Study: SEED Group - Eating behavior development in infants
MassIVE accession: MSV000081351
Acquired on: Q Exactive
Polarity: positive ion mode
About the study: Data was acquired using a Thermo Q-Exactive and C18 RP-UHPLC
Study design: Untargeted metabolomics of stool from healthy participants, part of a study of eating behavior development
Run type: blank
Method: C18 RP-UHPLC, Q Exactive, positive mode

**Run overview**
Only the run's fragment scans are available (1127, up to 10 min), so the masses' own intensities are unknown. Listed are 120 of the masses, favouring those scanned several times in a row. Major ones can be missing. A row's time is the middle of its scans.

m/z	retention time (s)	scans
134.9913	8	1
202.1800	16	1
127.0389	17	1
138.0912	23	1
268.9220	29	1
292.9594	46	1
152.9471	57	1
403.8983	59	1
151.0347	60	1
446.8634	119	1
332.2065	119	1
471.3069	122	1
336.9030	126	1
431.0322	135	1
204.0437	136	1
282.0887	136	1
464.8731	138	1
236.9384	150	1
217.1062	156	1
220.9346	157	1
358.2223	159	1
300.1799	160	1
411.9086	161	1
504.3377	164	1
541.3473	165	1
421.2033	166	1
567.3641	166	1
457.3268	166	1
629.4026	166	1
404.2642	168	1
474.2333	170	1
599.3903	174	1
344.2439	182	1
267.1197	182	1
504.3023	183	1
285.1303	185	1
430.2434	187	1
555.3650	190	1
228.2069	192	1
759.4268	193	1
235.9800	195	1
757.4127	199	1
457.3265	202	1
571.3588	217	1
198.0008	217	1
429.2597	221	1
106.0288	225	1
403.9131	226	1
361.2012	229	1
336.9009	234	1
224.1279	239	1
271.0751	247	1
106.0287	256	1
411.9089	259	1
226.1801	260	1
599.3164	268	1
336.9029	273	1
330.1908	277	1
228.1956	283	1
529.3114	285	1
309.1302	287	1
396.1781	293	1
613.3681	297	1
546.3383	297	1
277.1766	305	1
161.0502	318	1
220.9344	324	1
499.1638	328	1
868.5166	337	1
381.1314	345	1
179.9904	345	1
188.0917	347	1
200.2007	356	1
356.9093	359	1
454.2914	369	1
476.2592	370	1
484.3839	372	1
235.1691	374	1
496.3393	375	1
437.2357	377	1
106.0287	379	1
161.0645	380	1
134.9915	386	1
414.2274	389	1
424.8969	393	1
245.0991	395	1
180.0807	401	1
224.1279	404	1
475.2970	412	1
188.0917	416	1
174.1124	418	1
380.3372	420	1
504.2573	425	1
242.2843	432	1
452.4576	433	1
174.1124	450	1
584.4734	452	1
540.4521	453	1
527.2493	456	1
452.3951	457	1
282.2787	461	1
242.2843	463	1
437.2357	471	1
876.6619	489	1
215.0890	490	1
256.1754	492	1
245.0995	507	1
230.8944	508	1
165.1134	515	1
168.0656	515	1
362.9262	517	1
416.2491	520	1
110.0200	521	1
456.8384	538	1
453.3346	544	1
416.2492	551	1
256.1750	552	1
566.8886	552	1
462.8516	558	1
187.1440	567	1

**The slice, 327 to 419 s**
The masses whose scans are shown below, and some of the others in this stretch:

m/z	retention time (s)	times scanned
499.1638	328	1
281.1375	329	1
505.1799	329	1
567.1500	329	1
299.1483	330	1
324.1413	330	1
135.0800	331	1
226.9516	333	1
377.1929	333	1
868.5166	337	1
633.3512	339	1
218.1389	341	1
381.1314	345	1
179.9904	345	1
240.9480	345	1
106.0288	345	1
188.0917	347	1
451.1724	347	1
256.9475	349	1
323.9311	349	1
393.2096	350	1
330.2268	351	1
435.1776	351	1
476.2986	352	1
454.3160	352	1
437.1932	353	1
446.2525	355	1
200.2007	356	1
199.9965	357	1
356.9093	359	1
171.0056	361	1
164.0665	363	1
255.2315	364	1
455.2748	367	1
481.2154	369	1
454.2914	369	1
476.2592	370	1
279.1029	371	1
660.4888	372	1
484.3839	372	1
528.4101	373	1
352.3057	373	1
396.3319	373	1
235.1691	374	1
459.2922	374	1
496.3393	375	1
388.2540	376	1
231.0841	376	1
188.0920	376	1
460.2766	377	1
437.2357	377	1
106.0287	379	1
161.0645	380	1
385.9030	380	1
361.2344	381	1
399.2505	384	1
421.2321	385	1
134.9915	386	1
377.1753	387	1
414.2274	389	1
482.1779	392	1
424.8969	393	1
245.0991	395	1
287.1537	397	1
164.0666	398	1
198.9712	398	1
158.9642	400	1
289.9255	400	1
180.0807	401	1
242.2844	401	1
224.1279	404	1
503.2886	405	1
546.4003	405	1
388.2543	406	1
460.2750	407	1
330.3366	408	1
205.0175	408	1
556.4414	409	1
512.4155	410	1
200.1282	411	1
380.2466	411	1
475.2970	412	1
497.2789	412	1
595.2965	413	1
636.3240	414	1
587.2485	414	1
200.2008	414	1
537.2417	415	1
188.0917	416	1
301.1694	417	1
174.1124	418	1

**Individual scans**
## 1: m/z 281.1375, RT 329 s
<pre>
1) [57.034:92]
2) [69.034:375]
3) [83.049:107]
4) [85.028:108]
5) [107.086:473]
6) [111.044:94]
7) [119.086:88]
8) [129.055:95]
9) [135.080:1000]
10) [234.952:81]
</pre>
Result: Composition C15H21O5+; not identified further.
Ranked candidates for C15H22O6 [M+H-H2O]+: Cc1ccc(C2OC(CO)C(O)C(C(O)CO)O2)cc1C, p=0.27 | Cc1ccc(C2OCC(O)C(C(O)C(O)CO)O2)cc1C, p=0.09 | Cc1ccc(C2OCC(O)C(C(O)C(O)CO)O2)c(C)c1, p=0.07 | none of these, p=0.57

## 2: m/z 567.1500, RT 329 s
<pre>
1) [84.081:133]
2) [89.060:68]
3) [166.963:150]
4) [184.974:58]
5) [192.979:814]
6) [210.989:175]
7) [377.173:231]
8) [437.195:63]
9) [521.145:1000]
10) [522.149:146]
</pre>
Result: Mass differences fit CH2O2 to 521.145. Low-mass fragments fit 89.060 C4H9O2+, 84.081 C5H10N+.

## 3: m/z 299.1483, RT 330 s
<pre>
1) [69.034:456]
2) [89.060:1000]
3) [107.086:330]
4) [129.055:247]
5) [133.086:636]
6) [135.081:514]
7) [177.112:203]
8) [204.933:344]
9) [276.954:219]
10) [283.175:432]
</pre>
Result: Best ion formula, uncertain: C15H23O6+.

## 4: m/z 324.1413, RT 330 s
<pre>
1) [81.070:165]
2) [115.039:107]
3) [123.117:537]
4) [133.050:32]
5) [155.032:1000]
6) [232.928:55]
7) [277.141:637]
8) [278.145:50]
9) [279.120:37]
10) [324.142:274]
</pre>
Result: Ion C14H23NNaO6+, likely [M+Na]+ of C14H23NO6; structure open. Class: Fatty Acyls.

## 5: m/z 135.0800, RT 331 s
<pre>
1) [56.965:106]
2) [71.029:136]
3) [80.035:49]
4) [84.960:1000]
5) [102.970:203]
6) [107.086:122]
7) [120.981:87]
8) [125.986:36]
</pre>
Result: Composition C9H11O+; not identified further. Possibly formed in the source. Some main peaks are unassigned, so the spectrum may be mixed.

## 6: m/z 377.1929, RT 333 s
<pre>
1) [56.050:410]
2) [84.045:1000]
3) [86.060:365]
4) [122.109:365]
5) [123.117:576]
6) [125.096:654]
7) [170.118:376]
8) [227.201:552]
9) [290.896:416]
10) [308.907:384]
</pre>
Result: Best ion formula, uncertain: C19H30NaO6+. This scan alone may not settle the call.

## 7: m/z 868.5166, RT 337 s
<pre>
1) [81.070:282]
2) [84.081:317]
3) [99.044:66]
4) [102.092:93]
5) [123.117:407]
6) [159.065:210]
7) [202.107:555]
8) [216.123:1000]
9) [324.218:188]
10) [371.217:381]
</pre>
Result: Low-mass fragments fit 123.117 C9H15+, 102.092 C5H12NO+, 99.044 C5H7O2+, 84.081 C5H10N+, 81.070 C6H9+.

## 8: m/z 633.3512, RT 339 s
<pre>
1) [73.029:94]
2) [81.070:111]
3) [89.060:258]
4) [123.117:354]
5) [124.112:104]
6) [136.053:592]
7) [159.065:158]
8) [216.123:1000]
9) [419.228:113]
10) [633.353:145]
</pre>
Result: Low-mass fragments fit 124.112 C8H14N+, 123.117 C9H15+, 89.060 C4H9O2+, 81.070 C6H9+, 73.029 C3H5O2+.

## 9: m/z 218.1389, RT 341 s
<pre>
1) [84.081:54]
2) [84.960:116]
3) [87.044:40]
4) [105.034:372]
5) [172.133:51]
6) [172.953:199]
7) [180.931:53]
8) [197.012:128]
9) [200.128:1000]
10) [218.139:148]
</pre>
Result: Composition C10H20NO4+; not identified further.

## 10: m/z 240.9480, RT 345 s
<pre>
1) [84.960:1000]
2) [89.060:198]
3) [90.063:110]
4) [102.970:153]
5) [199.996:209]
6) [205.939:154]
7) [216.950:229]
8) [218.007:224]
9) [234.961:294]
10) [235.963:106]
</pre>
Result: Reads as inorganic or metal-containing ion.

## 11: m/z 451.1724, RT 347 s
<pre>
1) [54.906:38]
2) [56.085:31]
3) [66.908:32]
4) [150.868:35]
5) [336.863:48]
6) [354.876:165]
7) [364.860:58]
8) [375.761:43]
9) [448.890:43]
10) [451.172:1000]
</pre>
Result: Best ion formula, uncertain: C24H28NaO7+. This ion alone may not settle the call.

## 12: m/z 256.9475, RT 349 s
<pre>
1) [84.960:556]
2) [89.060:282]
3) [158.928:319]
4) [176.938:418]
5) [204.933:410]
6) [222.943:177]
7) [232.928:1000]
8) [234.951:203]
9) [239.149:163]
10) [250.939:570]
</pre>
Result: Reads as inorganic or metal-containing ion.

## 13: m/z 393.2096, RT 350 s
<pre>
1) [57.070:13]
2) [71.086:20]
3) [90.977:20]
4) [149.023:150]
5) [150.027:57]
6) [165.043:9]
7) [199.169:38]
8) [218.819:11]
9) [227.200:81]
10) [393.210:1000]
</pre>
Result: Low-mass fragments fit 71.086 C5H11+, 57.070 C4H9+.

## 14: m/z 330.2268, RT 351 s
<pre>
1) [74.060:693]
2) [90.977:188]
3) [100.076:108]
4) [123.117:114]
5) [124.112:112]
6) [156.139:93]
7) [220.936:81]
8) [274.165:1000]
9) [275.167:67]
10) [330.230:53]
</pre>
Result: Assigned product ions: 274.165 C13H24NO5+, 124.112 C8H14N+, 123.117 C9H15+, 74.060 C3H8NO+. Ion C17H32NO5+, likely [M+H]+ of C17H31NO5; structure open.
Ranked candidates for C17H31NO5 [M+H]+: CC(=O)CC(=O)OC1CC(C)(C)N(OCC(C)(C)O)C(C)(C)C1, p=0.16 | CC(C)(C)OC(=O)CCC(=O)OC1CC(C)(C)N(O)C(C)(C)C1 (in silico), p=0.15 | none of these, p=0.69

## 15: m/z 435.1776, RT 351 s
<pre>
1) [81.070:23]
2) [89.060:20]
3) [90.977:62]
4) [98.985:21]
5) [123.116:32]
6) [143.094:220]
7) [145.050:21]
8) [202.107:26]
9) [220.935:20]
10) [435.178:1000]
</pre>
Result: Best ion formula, uncertain: C24H28NaO6+. This ion alone may not settle the call.

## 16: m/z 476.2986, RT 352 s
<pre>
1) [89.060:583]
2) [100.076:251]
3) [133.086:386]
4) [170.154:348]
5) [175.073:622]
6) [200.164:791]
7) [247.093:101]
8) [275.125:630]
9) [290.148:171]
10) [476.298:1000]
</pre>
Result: Best ion formula, uncertain: C25H43NNaO6+. This ion alone may not settle the call.

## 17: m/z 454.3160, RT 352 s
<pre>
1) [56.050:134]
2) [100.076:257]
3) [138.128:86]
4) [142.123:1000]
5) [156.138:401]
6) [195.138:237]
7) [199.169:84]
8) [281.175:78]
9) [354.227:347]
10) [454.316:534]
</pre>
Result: Peaks explained: 156.138 C9H18NO+, 142.123 C8H16NO+. Ion C25H44NO6+, likely [M+H]+ of C25H43NO6; structure open.

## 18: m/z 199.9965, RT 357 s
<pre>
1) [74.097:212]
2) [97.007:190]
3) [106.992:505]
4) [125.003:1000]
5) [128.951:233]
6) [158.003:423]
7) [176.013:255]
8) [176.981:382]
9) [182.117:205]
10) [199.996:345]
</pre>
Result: Not annotated.

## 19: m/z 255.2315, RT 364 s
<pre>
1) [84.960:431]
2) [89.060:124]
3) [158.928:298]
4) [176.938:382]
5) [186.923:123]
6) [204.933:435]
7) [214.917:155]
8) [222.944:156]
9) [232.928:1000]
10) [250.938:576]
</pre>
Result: Best ion formula, uncertain: C16H31O2+. Some main peaks are unassigned, so the spectrum may be mixed.

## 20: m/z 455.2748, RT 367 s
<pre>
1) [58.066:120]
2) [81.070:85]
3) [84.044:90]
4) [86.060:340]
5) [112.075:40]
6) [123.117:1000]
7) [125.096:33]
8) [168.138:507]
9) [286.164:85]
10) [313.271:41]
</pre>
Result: Formula candidates: C23H39N2O7+, score 0.50. Low-mass fragments fit 123.117 C9H15+, 86.060 C4H8NO+, 84.044 C4H6NO+, 81.070 C6H9+, 58.066 C3H8N+.

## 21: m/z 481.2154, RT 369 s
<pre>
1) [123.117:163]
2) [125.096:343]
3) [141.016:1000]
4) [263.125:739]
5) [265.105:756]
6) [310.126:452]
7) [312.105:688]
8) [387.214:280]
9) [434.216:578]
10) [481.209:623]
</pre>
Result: Low-mass fragments fit 123.117 C9H15+.

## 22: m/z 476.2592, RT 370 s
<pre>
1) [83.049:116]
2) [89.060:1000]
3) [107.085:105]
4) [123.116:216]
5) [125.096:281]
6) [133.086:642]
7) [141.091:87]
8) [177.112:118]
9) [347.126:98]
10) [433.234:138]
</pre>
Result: Best ion formula, uncertain: C21H38N3O9+. This ion alone may not settle the call.

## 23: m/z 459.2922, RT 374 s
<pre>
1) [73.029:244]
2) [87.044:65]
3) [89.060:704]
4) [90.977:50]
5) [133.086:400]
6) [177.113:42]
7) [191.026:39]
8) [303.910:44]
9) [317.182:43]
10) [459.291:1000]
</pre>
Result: Tentatively CCCCCCCCCCOCCOCCOCCOCCOCCOCC(=O)O or a related isomer (C22H44O8, [M+Na]+). This scan alone may not settle the call.

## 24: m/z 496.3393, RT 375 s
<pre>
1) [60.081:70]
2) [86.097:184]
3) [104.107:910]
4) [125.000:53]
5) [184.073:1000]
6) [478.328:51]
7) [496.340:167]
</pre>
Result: Assigned product ions: 184.073 C5H15NO4P+, 104.107 C5H14NO+, 86.097 C5H12N+, 60.081 C3H10N+. LPC 16:0, C24H50NO7P, [M+H]+; lysophosphatidylcholine by its class-specific fragments. Branching and the place of the chain on the backbone are not determined.

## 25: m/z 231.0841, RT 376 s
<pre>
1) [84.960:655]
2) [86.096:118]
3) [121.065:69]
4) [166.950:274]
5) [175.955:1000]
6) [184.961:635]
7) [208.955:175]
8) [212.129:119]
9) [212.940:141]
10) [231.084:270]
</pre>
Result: Unknown.

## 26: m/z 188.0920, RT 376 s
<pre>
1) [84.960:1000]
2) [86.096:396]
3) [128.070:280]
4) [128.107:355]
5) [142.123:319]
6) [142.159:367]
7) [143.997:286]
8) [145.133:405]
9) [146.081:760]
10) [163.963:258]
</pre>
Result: Best ion formula, uncertain: C8H14NO4+. Some main peaks are unassigned, so the spectrum may be mixed.

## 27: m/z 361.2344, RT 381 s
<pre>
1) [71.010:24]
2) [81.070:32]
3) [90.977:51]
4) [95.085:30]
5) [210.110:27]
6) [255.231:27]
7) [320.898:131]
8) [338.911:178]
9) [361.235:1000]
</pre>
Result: Composition C20H34NaO4+; not identified further. This ion alone may not settle the call.

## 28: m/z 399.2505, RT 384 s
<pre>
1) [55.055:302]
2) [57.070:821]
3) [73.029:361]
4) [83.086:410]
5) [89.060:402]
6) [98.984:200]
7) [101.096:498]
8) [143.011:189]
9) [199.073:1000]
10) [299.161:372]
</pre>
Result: Tentatively Tri(butoxyethyl)phosphate, CCCCOCCOP(=O)(OCCOCCCC)OCCOCCCC (C18H39O7P, [M+H]+). Class: Organic phosphoric acids and derivatives.
Ranked candidates for C18H39O7P [M+H]+: Tri(butoxyethyl)phosphate, CCCCOCCOP(=O)(OCCOCCCC)OCCOCCCC, p=0.56 | none of these, p=0.44

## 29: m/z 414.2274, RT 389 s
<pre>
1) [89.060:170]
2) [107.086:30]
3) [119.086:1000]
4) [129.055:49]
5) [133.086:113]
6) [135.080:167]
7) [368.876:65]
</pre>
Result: Best ion formula, uncertain: C24H32NO5+.

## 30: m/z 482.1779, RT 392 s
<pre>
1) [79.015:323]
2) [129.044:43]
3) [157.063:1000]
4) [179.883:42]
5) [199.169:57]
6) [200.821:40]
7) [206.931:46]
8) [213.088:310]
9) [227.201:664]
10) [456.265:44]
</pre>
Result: Formula candidates: C24H29NNaO8+, score 0.53. Top candidate: [M+Na]+ of C24H29NO8. Assuming C24H29NNaO8+: peaks explained: 213.088 C12H14NaO2+, 199.169 C12H23O2+, 157.063 C9H10NaO+, 79.015 C3H4NaO+.

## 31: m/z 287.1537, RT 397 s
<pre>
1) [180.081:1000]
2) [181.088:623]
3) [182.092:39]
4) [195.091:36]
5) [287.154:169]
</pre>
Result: Ion C20H19N2+, likely [M+H]+ of C20H18N2; structure open.

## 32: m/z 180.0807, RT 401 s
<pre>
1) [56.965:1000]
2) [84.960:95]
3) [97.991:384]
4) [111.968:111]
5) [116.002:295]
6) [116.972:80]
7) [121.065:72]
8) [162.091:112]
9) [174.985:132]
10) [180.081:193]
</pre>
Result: Unknown.

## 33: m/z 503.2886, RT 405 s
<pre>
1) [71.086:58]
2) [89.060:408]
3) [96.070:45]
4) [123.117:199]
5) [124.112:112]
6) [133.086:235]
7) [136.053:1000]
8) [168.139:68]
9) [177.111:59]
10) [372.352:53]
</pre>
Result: Low-mass fragments fit 133.086 C6H13O3+, 124.112 C8H14N+, 123.117 C9H15+, 89.060 C4H9O2+, 71.086 C5H11+.

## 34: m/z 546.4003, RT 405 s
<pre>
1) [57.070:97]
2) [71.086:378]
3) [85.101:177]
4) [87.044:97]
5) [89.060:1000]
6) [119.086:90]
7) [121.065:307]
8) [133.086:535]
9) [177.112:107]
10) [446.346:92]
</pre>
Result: Ion C29H56NO8+, likely [M+NH4]+ of C29H52O8; structure open. Class: Phenol ethers.
Ranked candidates for C29H52O8 [M+NH4]+: CCCCCCCCCc1ccc(OCCOCCOCCOCCOCCOCCOCCO)cc1, p=0.49 | CCCCCCC(C)(C)c1ccc(OCCOCCOCCOCCOCCOCCOCCO)cc1, p=0.06 | CCC(C)CCC(CC)c1ccc(OCCOCCOCCOCCOCCOCCOCCO)cc1, p=0.05 | CC(C)CCCCCCc1ccc(OCCOCCOCCOCCOCCOCCOCCO)cc1, p=0.03 | none of these, p=0.37

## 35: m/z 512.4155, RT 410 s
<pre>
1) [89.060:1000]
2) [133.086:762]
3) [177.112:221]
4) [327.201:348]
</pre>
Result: Ion C26H58NO8+, likely [M+NH4]+ of C26H54O8; structure open. Class: Organooxygen compounds.

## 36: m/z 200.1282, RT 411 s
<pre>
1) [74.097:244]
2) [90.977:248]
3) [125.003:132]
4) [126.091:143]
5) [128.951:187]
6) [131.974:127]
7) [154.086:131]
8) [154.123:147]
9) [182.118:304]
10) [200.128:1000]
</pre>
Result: Composition C10H18NO3+; not identified further.

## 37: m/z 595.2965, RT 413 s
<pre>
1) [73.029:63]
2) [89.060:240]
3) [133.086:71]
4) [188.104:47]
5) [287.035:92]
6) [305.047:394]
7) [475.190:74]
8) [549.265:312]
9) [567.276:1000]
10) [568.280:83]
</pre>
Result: Low-mass fragments fit 133.086 C6H13O3+, 89.060 C4H9O2+, 73.029 C3H5O2+.

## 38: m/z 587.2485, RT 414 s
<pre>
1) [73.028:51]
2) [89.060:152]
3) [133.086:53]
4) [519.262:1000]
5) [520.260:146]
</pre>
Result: Low-mass fragments fit 133.086 C6H13O3+, 89.060 C4H9O2+, 73.028 C3H5O2+.

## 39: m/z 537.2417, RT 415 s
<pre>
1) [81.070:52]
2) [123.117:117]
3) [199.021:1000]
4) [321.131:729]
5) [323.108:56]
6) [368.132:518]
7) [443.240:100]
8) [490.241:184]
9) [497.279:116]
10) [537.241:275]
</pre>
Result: Low-mass fragments fit 123.117 C9H15+, 81.070 C6H9+.

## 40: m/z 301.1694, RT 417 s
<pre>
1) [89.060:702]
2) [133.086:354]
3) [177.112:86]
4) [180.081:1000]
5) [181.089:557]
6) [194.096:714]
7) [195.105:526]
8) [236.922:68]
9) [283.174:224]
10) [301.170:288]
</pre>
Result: Low-mass fragments fit 89.060 C4H9O2+.

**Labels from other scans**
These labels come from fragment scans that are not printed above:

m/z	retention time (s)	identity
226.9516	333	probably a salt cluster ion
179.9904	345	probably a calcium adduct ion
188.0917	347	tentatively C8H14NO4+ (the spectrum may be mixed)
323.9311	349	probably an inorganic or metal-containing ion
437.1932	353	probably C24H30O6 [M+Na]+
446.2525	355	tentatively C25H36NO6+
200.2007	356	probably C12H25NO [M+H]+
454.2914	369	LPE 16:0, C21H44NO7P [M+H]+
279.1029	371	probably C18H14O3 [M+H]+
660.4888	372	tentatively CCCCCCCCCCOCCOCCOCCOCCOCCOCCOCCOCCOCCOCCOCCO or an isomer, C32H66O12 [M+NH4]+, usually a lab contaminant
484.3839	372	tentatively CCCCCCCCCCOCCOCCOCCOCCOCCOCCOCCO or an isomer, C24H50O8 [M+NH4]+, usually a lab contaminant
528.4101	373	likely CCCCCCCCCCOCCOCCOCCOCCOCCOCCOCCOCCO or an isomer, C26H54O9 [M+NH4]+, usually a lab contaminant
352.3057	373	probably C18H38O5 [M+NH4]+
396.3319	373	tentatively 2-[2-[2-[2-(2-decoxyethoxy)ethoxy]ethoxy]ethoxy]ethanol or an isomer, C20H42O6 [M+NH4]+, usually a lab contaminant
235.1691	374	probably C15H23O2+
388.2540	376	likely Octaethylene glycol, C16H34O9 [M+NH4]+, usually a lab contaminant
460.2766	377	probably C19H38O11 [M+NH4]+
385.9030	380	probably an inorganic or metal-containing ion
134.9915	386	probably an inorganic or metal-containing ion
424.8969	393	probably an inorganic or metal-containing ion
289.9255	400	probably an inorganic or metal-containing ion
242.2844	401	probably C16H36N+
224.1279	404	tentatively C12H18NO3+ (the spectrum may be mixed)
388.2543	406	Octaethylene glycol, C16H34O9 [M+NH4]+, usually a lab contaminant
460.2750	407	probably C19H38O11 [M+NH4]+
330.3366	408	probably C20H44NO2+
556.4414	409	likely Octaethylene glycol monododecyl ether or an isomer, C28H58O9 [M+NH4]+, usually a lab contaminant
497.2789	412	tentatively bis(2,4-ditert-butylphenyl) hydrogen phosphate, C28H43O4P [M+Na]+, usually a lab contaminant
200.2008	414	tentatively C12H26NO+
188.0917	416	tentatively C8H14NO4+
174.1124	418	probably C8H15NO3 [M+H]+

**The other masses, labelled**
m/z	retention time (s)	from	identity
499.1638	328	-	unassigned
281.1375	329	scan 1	C15H21O5+
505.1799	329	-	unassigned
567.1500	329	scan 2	unassigned
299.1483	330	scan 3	tentatively C15H23O6+
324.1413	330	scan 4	probably C14H23NO6 [M+Na]+
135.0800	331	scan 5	probably C9H11O+ (the spectrum may be mixed)
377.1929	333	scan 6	tentatively C19H30NaO6+
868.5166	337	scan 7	unassigned
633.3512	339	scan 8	unassigned
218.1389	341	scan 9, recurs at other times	C10H20NO4+ (perhaps background, or a peak's tail)
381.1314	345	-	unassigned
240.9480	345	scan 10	probably an inorganic or metal-containing ion
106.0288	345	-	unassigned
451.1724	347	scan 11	tentatively C24H28NaO7+
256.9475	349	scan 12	probably an inorganic or metal-containing ion
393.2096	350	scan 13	unassigned
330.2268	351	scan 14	probably C17H31NO5 [M+H]+
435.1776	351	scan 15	tentatively C24H28NaO6+
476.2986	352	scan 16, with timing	probably [M+Na]+ of the molecule that gives 454.3160 (C25H43NO6)
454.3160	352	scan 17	probably C25H43NO6 [M+H]+
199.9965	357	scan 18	unassigned
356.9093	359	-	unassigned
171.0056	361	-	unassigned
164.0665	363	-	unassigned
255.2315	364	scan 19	tentatively C16H31O2+ (the spectrum may be mixed)
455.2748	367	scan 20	unassigned
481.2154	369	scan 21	unassigned
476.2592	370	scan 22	tentatively C21H38N3O9+
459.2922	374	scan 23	tentatively CCCCCCCCCCOCCOCCOCCOCCOCCOCC(=O)O or an isomer, C22H44O8 [M+Na]+, usually a lab contaminant
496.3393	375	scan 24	LPC 16:0, C24H50NO7P [M+H]+
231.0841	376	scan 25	unassigned
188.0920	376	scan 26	tentatively C8H14NO4+ (the spectrum may be mixed)
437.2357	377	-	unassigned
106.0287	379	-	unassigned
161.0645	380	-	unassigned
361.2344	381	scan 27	probably C20H34NaO4+
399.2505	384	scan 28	tentatively Tri(butoxyethyl)phosphate, C18H39O7P [M+H]+, usually a lab contaminant
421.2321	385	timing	probably [M+Na]+ of the molecule that gives 399.2505 (tentatively Tri(butoxyethyl)phosphate), usually a lab contaminant
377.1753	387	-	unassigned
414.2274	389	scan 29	tentatively C24H32NO5+
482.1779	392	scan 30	unassigned
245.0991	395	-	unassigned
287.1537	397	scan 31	probably C20H18N2 [M+H]+
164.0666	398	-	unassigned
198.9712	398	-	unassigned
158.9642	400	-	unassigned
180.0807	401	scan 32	unassigned
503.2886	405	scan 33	unassigned
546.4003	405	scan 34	probably C29H52O8 [M+NH4]+
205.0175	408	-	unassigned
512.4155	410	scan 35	probably C26H54O8 [M+NH4]+
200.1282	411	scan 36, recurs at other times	C10H18NO3+ (perhaps background, or a peak's tail)
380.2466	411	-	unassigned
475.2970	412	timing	probably [M+H]+ of the molecule that gives 497.2789 (C28H43O4P), usually a lab contaminant
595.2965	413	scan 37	unassigned
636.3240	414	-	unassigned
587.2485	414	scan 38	unassigned
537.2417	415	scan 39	unassigned
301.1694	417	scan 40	unassigned

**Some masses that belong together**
- At 352 s, 2 masses probably come from one molecule, C25H43NO6: 454.3160 [M+H]+ and 476.2986 [M+Na]+.
- At 384 s, 2 masses probably come from one molecule, tentatively Tri(butoxyethyl)phosphate (C18H39O7P), usually a lab contaminant: 399.2505 [M+H]+ and 421.2321 [M+Na]+.
- At 412 s, 2 masses probably come from one molecule, tentatively bis(2,4-ditert-butylphenyl) hydrogen phosphate (C28H43O4P), usually a lab contaminant: 497.2789 [M+Na]+ and 475.2970 [M+H]+.